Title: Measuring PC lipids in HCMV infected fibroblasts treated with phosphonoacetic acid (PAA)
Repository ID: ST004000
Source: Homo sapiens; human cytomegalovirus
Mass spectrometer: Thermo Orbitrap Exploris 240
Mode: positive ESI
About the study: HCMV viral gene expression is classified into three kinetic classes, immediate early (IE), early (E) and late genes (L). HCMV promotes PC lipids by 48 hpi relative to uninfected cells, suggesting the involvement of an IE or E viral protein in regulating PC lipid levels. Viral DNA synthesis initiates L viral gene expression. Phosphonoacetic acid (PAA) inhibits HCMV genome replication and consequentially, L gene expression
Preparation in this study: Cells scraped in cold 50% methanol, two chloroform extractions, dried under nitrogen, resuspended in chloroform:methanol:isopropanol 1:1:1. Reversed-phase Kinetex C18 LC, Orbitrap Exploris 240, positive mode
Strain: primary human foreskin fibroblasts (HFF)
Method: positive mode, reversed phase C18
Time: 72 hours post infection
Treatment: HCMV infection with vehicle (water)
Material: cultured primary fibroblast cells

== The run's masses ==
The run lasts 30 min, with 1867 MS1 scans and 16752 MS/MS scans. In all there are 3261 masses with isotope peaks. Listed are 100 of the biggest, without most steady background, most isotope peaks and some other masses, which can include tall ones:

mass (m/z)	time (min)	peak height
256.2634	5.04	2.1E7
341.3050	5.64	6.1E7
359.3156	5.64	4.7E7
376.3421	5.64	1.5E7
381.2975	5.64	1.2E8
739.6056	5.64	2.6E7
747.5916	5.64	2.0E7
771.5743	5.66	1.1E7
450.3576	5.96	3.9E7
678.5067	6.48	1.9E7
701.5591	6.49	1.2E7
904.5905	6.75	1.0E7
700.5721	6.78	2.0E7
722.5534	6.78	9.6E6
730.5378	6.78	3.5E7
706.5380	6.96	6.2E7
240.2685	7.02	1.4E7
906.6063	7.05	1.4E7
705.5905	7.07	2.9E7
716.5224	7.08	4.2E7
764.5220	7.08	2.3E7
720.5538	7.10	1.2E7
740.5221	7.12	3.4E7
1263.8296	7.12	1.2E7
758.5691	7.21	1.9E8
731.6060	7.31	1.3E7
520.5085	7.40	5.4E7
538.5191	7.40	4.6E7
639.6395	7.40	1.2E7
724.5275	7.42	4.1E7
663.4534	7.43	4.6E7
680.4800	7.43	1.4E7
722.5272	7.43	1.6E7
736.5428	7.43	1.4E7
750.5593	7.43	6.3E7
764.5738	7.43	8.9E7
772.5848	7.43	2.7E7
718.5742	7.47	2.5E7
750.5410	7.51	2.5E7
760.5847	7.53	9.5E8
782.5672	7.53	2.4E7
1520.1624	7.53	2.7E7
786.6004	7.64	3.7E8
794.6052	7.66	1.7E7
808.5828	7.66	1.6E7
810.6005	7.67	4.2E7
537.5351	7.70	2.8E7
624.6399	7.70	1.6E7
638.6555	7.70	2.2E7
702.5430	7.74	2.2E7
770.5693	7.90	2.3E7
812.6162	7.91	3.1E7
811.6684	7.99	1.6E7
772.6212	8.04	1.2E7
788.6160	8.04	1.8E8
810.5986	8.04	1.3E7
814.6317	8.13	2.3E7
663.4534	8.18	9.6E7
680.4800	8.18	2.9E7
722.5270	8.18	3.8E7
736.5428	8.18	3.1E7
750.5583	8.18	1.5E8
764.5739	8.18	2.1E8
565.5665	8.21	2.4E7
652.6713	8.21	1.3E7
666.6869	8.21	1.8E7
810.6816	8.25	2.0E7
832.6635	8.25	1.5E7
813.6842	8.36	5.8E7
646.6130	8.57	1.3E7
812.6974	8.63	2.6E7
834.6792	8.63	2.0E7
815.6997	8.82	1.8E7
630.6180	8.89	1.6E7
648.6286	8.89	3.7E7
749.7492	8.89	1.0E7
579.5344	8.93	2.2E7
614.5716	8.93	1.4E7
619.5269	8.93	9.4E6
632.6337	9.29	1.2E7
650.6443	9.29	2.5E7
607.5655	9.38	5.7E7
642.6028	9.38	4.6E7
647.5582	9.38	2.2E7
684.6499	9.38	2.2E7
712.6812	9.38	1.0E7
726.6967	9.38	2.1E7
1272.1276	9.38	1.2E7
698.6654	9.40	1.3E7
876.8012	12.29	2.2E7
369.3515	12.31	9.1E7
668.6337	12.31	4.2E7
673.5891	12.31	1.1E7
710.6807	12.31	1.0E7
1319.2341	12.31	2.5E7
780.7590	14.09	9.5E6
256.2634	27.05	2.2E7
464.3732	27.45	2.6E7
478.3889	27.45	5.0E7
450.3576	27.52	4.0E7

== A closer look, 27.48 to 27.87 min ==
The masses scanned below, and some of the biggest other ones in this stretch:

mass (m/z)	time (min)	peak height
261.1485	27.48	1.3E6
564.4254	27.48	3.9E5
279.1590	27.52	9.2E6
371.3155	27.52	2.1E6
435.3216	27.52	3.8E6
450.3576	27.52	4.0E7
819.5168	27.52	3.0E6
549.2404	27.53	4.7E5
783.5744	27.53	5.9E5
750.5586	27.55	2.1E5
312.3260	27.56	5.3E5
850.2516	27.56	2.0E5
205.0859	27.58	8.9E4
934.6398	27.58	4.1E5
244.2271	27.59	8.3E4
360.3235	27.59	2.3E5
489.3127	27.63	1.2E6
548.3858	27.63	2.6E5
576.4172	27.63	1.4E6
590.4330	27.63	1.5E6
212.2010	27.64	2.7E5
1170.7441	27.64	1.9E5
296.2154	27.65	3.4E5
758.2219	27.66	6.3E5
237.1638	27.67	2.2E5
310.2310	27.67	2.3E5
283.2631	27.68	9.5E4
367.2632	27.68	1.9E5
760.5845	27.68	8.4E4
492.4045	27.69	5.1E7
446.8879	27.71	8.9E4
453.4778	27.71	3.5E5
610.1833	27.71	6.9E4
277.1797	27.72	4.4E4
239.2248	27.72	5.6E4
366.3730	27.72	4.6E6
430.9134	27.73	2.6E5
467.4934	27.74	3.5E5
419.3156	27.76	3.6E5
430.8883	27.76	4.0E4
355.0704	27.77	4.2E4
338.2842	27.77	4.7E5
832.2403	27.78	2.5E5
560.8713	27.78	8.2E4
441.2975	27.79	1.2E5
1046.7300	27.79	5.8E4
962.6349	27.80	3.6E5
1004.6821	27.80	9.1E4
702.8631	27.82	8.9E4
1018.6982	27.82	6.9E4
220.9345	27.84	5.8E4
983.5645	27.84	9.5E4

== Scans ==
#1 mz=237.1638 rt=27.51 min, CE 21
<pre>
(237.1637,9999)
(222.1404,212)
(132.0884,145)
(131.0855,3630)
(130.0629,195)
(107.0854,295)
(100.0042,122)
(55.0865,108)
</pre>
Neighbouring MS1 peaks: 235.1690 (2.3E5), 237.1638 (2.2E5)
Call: The ion is C18H21+.
Peak assignments:
m/z 107.0854 C8H11+
m/z 131.0855 C10H11+
m/z 237.1637 C18H21+ (precursor)

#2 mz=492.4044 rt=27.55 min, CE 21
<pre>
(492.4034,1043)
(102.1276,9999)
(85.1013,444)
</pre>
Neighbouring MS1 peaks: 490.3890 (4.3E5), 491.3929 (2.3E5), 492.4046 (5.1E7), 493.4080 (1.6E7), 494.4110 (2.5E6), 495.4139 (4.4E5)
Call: Best ion formula, uncertain: C30H54NO4+.
Peak assignments:
m/z 85.1013 C6H13+
m/z 102.1276 C6H16N+
m/z 492.4034 C30H54NO4+ (precursor)

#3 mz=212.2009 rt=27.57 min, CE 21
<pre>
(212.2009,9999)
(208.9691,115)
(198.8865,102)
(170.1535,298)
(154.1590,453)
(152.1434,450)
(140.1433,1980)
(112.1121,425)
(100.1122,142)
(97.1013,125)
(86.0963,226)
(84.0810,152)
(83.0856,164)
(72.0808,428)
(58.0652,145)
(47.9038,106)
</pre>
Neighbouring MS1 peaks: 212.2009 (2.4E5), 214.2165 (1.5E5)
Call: The ion is C13H26NO+.
Peak assignments:
m/z 58.0652 C3H8N+
m/z 72.0808 C4H10N+
m/z 83.0856 C6H11+
m/z 84.0810 C5H10N+
m/z 86.0963 C5H12N+
m/z 97.1013 C7H13+
m/z 100.1122 C6H14N+
m/z 112.1121 C7H14N+
m/z 140.1433 C9H18N+
m/z 152.1434 C10H18N+
m/z 154.1590 C10H20N+
m/z 170.1535 C10H20NO+
m/z 212.2009 C13H26NO+ (precursor)

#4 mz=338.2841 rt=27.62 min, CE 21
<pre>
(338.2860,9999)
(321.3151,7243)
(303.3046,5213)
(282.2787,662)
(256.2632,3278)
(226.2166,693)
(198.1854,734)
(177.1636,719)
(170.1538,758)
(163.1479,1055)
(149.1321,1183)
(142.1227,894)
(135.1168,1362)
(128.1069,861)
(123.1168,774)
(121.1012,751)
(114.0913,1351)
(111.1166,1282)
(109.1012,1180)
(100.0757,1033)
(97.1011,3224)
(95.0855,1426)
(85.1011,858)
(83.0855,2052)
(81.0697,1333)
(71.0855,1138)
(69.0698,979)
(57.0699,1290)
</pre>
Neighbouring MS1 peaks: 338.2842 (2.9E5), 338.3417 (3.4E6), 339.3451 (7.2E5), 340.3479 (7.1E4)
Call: Unknown. The spectrum may be mixed.

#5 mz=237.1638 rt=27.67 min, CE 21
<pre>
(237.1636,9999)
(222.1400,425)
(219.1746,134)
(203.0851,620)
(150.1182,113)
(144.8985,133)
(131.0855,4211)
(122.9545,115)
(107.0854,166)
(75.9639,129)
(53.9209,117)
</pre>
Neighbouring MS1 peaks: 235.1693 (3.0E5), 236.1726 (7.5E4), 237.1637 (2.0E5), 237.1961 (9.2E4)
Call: The ion is C18H21+.
Peak assignments:
m/z 131.0855 C10H11+
m/z 222.1400 C17H18+•
m/z 237.1636 C18H21+ (precursor)
Candidates, with the chance of each:
8% 1,1-bis(3,5-dimethylphenyl)ethanol, Cc1cc(C)cc(C(C)(O)c2cc(C)cc(C)c2)c1 as [M+H-H2O]+
5% 4-[1-(3,4-dimethylphenyl)ethenyl]-1,2-dimethylbenzene, C=C(c1ccc(C)c(C)c1)c1ccc(C)c(C)c1 as [M+H]+
4% 1-[1-(3,5-dimethylphenyl)ethenyl]-3,5-dimethylbenzene, C=C(c1cc(C)cc(C)c1)c1cc(C)cc(C)c1 as [M+H]+
3% 1,1-bis(2,5-dimethylphenyl)ethanol, Cc1ccc(C)c(C(C)(O)c2cc(C)ccc2C)c1 as [M+H-H2O]+
80% none of these

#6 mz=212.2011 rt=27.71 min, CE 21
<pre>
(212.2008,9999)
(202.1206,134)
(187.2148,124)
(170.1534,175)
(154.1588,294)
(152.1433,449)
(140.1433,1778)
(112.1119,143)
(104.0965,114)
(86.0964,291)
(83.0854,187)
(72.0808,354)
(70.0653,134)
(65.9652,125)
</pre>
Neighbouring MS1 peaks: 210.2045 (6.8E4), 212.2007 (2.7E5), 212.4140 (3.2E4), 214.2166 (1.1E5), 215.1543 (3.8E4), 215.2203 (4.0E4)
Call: The ion is C13H26NO+.
Peak assignments:
m/z 70.0653 C4H8N+
m/z 72.0808 C4H10N+
m/z 83.0854 C6H11+
m/z 86.0964 C5H12N+
m/z 112.1119 C7H14N+
m/z 140.1433 C9H18N+
m/z 152.1433 C10H18N+
m/z 154.1588 C10H20N+
m/z 170.1534 C10H20NO+
m/z 212.2008 C13H26NO+ (precursor)

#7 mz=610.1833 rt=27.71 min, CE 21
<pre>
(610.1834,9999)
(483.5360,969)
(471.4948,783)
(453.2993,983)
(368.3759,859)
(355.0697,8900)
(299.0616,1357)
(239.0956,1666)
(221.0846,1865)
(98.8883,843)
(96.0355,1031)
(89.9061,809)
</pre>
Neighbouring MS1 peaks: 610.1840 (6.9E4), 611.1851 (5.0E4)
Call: Reads as siloxane background ion. A better scan would help confirm this.

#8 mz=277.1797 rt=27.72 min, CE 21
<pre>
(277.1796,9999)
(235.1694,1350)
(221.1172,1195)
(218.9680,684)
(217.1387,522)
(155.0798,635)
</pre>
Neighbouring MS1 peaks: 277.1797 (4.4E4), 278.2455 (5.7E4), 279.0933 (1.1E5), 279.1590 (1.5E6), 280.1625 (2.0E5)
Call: The ion is C17H25O3+.
Peak assignments:
m/z 221.1172 C13H17O3+
m/z 235.1694 C15H23O2+
m/z 277.1796 C17H25O3+ (precursor)

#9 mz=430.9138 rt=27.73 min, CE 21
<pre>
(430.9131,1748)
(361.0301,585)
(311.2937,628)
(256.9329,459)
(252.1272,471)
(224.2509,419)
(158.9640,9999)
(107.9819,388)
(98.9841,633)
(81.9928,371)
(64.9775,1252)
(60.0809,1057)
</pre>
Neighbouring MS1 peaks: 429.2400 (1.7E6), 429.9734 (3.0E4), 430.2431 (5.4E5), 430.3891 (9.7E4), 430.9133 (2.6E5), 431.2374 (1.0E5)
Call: Reads as salt cluster ion. A better scan would help confirm this. The spectrum may be mixed.

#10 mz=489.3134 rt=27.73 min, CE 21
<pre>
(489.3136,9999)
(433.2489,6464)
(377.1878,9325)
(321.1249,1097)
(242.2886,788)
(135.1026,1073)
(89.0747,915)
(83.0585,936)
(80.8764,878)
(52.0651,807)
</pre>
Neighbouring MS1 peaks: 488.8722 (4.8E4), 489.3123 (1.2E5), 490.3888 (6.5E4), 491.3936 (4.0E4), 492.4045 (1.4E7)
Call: Ion C29H46O4P+, likely [M+H]+ of C29H45O4P; structure open.
Peak assignments:
m/z 321.1249 C17H22O4P+
m/z 377.1878 C21H30O4P+
m/z 433.2489 C25H38O4P+
m/z 489.3136 C29H46O4P+ (precursor)
Candidates for C29H45O4P [M+H]+, with the chance of each:
20% bis(2,4-ditert-butylphenyl) methyl phosphate, COP(=O)(Oc1ccc(C(C)(C)C)cc1C(C)(C)C)Oc1ccc(C(C)(C)C)cc1C(C)(C)C
80% none of these

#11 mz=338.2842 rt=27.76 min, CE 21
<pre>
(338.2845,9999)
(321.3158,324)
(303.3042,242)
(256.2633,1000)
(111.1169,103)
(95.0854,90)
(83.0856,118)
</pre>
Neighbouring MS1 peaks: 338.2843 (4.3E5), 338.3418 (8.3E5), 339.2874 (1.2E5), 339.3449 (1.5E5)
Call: Unknown. The spectrum may be mixed.

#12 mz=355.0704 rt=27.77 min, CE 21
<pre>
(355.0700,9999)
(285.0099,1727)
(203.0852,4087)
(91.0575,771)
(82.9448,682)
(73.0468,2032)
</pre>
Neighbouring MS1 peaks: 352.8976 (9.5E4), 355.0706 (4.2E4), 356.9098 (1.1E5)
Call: Reads as siloxane background ion.

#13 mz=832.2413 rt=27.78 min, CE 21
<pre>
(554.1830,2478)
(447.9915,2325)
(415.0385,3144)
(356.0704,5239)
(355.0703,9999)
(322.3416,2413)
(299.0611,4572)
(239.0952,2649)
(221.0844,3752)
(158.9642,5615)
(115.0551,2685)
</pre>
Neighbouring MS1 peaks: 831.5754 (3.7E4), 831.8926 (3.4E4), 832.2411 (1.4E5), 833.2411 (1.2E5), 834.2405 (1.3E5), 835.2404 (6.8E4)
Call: Reads as siloxane background ion. A better scan would help confirm this.

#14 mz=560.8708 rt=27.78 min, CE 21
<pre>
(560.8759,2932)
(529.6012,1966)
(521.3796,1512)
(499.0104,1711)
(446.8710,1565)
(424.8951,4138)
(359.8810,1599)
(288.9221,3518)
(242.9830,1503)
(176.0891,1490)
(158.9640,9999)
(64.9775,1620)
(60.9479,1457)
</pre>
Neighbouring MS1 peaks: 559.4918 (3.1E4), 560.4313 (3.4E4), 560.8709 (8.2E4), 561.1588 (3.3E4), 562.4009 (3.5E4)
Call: Reads as inorganic or metal-containing ion.

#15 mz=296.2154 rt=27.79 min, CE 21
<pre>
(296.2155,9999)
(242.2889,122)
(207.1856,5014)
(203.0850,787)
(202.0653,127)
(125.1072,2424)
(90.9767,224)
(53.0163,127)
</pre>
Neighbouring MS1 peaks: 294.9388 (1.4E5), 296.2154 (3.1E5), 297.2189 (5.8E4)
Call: Candidate ion formulas, none certain: C16H30N3S+, score 0.63. Under C16H30N3S+: assigned ions: 207.1856 C13H23N2+, 125.1072 C7H13N2+.

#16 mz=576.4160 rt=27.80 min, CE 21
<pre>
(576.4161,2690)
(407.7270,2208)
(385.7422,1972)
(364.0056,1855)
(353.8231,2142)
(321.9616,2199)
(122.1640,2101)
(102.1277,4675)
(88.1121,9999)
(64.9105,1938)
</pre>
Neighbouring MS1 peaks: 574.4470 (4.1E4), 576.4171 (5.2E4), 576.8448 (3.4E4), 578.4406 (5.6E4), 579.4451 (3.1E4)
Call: Unknown.

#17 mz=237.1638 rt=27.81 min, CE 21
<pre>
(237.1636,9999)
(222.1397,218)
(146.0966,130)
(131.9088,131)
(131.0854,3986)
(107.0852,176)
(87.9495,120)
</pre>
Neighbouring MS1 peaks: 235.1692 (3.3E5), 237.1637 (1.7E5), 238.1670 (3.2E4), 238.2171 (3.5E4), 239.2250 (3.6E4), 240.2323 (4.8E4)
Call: The ion is C18H21+.
Peak assignments:
m/z 107.0852 C8H11+
m/z 131.0854 C10H11+
m/z 237.1636 C18H21+ (precursor)

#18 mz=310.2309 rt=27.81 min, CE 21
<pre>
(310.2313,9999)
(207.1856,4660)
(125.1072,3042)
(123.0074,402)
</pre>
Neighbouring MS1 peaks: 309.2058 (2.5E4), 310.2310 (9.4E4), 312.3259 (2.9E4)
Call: Tentatively N,N'-dicyclohexylthiomorpholine-4-carboximidamide, C1CCC(N=C(NC2CCCCC2)N2CCSCC2)CC1 (C17H31N3S, [M+H]+). A better scan would help confirm this.
Peak assignments:
m/z 125.1072 C7H13N2+
m/z 207.1856 C13H23N2+
m/z 310.2313 C17H32N3S+ (precursor)
Candidates for C17H31N3S [M+H]+, with the chance of each:
52% N,N'-dicyclohexylthiomorpholine-4-carboximidamide, C1CCC(N=C(NC2CCCCC2)N2CCSCC2)CC1
48% none of these

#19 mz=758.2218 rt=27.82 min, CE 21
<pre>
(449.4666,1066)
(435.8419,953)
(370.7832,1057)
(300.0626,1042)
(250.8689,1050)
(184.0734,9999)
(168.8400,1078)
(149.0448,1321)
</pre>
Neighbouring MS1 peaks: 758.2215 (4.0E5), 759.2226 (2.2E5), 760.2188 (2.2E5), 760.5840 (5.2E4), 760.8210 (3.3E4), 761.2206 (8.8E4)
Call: Reads as siloxane background ion. A better scan would help confirm this.

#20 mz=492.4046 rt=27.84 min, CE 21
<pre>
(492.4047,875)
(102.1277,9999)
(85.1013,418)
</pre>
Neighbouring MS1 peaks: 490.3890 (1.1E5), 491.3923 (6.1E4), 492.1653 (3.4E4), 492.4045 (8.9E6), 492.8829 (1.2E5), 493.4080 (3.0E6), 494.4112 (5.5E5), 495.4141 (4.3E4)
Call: Tentatively CCCCCCNC(=O)CCC(C)C1CCC2C3C(O)CC4CC(O)CCC4(C)C3CC(O)C12C (C30H53NO4, [M+H]+).
Peak assignments:
m/z 85.1013 C6H13+
m/z 102.1277 C6H16N+
m/z 492.4047 C30H54NO4+ (precursor)
Candidates for C30H53NO4 [M+H]+, with the chance of each:
51% CCCCCCNC(=O)CCC(C)C1CCC2C3C(O)CC4CC(O)CCC4(C)C3CC(O)C12C
4% CCCCCCNC(=O)CCC(C)C1CCC2C3C(O)C(O)C4CC(O)CCC4(C)C3CCC12C (in silico)
45% none of these

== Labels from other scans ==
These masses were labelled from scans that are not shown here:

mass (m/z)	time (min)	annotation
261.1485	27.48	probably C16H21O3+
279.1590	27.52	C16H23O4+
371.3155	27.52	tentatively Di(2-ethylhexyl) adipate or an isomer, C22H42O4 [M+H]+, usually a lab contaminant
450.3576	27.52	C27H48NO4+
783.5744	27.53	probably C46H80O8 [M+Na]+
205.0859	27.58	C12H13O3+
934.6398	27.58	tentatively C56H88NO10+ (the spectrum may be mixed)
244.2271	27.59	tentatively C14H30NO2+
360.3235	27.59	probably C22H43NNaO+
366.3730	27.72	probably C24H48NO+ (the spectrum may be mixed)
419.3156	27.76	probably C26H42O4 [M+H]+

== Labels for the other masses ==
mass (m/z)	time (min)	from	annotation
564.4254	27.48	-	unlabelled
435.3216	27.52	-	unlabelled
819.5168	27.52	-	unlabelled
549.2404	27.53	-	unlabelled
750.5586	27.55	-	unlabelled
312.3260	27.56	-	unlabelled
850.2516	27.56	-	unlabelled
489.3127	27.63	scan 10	probably C29H45O4P [M+H]+
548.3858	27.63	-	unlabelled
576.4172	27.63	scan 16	unlabelled
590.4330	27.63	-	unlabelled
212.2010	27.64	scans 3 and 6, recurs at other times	C13H26NO+ (perhaps background, or a peak's tail)
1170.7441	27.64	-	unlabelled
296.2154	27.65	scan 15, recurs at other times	unlabelled (perhaps background, or a peak's tail)
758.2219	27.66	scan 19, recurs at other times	probably a siloxane background ion (perhaps background, or a peak's tail)
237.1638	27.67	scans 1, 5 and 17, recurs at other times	C18H21+ (perhaps background, or a peak's tail)
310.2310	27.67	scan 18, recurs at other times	tentatively N,N'-dicyclohexylthiomorpholine-4-carboximidamide, C17H31N3S [M+H]+ (perhaps background, or a peak's tail)
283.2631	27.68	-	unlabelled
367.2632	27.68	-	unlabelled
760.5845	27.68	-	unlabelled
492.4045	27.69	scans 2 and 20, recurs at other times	tentatively CCCCCCNC(=O)CCC(C)C1CCC2C3C(O)CC4CC(O)CCC4(C)C3CC(O)C12C, C30H53NO4 [M+H]+ (perhaps background, or a peak's tail)
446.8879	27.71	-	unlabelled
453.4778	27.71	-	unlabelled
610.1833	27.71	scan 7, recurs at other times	probably a siloxane background ion (perhaps background, or a peak's tail)
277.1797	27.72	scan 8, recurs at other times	C17H25O3+ (perhaps background, or a peak's tail)
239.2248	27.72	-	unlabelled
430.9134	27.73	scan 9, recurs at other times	probably a salt cluster ion (perhaps background, or a peak's tail)
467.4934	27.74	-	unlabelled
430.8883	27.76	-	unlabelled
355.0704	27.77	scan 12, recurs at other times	probably a siloxane background ion (perhaps background, or a peak's tail)
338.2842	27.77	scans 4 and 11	unlabelled
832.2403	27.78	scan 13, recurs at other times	probably a siloxane background ion (perhaps background, or a peak's tail)
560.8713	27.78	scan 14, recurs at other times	probably an inorganic or metal-containing ion (perhaps background, or a peak's tail)
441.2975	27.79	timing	probably [M+Na]+ of the molecule that gives 419.3156 (C26H42O4)
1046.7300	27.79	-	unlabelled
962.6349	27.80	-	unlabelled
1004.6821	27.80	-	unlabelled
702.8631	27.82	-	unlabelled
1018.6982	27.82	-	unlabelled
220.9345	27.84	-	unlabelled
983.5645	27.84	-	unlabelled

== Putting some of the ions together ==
- At 27.76 min, 2 masses probably come from one molecule, C26H42O4: 419.3156 [M+H]+ and 441.2975 [M+Na]+.